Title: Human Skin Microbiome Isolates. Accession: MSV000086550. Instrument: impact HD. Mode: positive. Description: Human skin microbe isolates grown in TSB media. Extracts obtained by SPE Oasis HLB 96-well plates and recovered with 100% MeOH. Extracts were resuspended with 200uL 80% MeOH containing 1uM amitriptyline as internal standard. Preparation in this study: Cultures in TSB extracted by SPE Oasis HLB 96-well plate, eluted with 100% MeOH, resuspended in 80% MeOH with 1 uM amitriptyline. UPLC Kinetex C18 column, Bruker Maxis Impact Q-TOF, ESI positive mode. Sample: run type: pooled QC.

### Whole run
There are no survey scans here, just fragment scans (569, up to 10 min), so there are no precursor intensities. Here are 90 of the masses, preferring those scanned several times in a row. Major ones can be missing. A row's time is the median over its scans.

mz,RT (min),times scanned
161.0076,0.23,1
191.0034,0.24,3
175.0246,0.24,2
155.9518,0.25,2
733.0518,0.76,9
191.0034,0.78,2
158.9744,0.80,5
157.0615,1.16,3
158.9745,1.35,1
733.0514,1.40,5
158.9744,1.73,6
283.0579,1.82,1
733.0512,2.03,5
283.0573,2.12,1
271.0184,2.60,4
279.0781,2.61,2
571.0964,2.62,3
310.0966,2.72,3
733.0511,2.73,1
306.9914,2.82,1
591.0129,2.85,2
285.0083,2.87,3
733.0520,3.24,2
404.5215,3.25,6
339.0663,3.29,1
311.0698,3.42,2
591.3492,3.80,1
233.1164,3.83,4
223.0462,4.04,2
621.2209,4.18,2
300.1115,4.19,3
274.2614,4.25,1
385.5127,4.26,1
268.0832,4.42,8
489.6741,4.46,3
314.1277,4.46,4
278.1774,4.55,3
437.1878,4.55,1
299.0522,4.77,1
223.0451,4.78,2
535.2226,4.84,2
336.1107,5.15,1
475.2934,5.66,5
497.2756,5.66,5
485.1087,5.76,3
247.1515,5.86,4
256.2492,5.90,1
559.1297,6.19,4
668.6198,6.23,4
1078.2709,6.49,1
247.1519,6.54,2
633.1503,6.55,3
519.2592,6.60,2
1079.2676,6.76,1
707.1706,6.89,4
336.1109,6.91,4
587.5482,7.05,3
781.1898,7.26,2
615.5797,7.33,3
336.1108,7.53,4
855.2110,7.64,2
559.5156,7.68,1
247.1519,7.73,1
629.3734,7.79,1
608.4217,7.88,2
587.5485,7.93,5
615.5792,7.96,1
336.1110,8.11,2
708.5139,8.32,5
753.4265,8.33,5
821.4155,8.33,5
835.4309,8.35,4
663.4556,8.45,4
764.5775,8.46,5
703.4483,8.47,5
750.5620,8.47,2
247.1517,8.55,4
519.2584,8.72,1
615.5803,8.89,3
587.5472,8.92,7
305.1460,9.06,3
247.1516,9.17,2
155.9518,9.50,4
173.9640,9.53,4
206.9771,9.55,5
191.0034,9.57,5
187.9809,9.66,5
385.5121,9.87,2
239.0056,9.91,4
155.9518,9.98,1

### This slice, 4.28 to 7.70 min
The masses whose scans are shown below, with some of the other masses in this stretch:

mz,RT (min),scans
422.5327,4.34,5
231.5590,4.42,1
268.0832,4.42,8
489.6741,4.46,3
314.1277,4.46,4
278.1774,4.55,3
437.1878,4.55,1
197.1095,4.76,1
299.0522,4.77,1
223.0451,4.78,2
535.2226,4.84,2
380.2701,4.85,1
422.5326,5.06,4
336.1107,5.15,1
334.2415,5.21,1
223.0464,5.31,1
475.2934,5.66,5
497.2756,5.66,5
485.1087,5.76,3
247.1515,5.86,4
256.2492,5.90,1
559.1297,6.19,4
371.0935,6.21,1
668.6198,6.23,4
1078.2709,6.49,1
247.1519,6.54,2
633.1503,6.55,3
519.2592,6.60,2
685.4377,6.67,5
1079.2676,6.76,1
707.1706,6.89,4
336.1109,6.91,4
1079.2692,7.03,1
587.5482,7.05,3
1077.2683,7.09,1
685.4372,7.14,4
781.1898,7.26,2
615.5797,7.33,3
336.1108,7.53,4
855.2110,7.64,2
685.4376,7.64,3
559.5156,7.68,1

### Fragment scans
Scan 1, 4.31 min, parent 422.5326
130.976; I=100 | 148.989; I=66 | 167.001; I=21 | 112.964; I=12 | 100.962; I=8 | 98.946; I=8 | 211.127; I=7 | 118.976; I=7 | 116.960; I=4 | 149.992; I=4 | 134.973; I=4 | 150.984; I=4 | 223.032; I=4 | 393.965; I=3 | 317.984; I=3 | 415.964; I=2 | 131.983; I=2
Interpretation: Reads as inorganic or metal-containing ion.

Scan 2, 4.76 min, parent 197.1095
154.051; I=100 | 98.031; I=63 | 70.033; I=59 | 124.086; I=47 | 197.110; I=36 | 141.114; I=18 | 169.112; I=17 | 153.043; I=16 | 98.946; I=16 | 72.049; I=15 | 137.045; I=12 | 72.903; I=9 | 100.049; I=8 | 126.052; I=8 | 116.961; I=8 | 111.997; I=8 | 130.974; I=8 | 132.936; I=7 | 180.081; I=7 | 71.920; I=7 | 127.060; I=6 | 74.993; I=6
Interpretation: Formula: undetermined. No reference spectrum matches.

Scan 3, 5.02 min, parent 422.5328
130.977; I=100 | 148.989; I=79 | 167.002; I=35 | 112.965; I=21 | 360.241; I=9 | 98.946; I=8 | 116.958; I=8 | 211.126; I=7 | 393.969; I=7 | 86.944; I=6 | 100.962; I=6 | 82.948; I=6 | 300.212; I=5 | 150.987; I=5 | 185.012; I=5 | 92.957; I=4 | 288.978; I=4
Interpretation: Reads as inorganic or metal-containing ion.

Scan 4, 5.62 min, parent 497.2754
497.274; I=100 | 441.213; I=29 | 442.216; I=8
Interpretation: Best ion formula, uncertain: C26H34N8NaO+. A better scan would help confirm this.
Peak assignments:
- 497.274 C26H34N8NaO+ (precursor)
- 441.213 C22H26N8NaO+ (C4H8 lost)

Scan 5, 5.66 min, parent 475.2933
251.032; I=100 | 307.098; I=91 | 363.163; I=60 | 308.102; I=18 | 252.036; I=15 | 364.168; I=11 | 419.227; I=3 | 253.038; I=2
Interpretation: Best ion formula, uncertain: C26H35N8O+. This ion alone may not settle the call. Some main peaks are unassigned, so the spectrum may be mixed.

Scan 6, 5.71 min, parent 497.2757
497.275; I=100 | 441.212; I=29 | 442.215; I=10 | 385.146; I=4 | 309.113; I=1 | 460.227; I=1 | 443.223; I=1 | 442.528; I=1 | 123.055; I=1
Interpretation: Best ion formula, uncertain: C26H34N8NaO+. A better scan would help confirm this.
Peak assignments:
- 497.275 C26H34N8NaO+ (precursor)
- 441.212 C22H26N8NaO+ (C4H8 lost)

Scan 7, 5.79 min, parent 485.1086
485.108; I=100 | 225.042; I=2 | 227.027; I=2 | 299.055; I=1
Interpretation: Reads as siloxane background ion. A better scan would help confirm this.

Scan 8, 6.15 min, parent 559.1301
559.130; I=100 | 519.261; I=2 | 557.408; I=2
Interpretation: Best ion formula, uncertain: C26H25ClN6NaO3S+. A better scan would help confirm this.

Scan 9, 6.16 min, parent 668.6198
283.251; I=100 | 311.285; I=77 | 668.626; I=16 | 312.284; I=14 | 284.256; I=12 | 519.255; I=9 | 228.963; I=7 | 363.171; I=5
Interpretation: Best ion formula, uncertain: C41H82NO5+. This spectrum alone may not be enough to confirm it.

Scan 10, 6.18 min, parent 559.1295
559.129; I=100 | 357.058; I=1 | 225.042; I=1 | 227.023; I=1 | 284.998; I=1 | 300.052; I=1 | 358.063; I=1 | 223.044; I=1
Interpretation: Best ion formula, uncertain: C26H25ClN6NaO3S+. A better scan would help confirm this.
Ranked candidates for C26H25ClN6O3S [M+Na]+:
- N#CCCN(C1CCCC1)S(=O)(=O)c1ccc(Nc2ncc3c(n2)-c2ccc(Cl)cc2NC(=O)C3)cc1: 8%
- [C-]#[N+]CCN(C1CCCC1)S(=O)(=O)c1ccc(Nc2ncc3c(n2)-c2ccc(Cl)cc2NC(=O)C3)cc1: 3%
- something else: 89%

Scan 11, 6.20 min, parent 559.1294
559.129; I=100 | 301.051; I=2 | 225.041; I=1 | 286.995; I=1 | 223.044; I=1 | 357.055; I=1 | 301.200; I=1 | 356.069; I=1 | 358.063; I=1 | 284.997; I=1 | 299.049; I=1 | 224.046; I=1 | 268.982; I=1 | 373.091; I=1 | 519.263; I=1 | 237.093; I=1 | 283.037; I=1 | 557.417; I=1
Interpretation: Best ion formula, uncertain: C26H25ClN6NaO3S+. A better scan would help confirm this.
Ranked candidates for C26H25ClN6O3S [M+Na]+:
- N#CCCN(C1CCCC1)S(=O)(=O)c1ccc(Nc2ncc3c(n2)-c2ccc(Cl)cc2NC(=O)C3)cc1: 8%
- [C-]#[N+]CCN(C1CCCC1)S(=O)(=O)c1ccc(Nc2ncc3c(n2)-c2ccc(Cl)cc2NC(=O)C3)cc1: 3%
- something else: 89%

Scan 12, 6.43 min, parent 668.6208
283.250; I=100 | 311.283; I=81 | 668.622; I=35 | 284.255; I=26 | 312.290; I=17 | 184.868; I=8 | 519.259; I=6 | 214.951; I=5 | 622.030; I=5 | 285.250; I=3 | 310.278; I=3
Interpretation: Best ion formula, uncertain: C41H82NO5+. A better scan would help confirm this.
Peak assignments:
- 668.622 C41H82NO5+ (precursor)
- 312.290 C19H38NO2+

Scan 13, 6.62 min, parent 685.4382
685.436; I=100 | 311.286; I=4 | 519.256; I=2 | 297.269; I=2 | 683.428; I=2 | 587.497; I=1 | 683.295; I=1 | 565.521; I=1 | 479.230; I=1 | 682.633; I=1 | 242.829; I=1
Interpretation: Best ion formula, uncertain: C42H63NaO4P+. A better scan would help confirm this.

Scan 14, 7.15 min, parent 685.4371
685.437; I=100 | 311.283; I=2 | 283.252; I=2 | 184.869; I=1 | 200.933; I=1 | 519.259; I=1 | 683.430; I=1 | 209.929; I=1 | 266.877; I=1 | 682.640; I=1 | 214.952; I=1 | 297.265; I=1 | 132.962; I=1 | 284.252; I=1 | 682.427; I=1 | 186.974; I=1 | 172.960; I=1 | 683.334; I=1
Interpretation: Best ion formula, uncertain: C37H67O7P2+. A better scan would help confirm this.

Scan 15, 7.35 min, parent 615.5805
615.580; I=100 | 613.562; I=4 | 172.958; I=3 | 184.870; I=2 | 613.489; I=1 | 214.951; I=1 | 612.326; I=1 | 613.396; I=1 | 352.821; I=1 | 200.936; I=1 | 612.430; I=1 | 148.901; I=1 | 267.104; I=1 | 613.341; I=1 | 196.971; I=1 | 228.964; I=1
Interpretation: Reads as inorganic or metal-containing ion.

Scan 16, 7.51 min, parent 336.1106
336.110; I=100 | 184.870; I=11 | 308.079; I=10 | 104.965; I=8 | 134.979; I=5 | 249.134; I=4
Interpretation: Best ion formula, uncertain: C17H14N5O3+. A better scan would help confirm this.

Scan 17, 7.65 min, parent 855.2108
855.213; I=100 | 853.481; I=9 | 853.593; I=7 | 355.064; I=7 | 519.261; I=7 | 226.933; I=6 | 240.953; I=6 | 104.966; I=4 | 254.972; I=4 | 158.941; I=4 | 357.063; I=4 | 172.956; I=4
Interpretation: Best ion formula, uncertain: C42H40NaO18+. A better scan would help confirm this.

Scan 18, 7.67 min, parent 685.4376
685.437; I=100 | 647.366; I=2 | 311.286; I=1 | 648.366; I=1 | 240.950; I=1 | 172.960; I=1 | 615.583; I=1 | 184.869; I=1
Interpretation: Composition C42H63NaO4P+; not identified further. This ion alone may not settle the call.

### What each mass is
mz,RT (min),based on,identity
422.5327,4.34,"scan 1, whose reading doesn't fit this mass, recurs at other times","unknown (perhaps background, or a peak's tail)"
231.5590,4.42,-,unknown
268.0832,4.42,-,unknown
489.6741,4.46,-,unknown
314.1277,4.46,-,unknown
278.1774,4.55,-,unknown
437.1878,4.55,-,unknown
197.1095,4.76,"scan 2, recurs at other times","unknown (perhaps background, or a peak's tail)"
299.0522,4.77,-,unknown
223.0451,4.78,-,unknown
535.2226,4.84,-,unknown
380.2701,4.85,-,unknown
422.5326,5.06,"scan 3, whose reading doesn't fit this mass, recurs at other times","unknown (perhaps background, or a peak's tail)"
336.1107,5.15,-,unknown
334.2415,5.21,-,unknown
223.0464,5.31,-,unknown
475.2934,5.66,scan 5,tentatively C26H35N8O+ (the spectrum may be mixed)
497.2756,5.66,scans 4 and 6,tentatively C26H34N8NaO+
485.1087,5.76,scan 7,probably a siloxane background ion
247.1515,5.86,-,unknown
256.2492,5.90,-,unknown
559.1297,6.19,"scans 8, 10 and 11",tentatively C26H25ClN6NaO3S+
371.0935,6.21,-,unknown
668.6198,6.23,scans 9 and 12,tentatively C41H82NO5+
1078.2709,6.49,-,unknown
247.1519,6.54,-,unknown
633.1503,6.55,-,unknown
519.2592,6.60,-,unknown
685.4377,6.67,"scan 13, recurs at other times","tentatively C42H63NaO4P+ (perhaps background, or a peak's tail)"
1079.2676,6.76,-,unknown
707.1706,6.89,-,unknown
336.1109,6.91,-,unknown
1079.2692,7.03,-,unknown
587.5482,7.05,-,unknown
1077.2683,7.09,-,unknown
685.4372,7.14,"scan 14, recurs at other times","tentatively C37H67O7P2+ (perhaps background, or a peak's tail)"
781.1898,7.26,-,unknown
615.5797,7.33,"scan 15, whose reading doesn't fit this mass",unknown
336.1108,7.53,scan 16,tentatively C17H14N5O3+
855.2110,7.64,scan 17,tentatively C42H40NaO18+
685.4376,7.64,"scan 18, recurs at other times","probably C42H63NaO4P+ (perhaps background, or a peak's tail)"
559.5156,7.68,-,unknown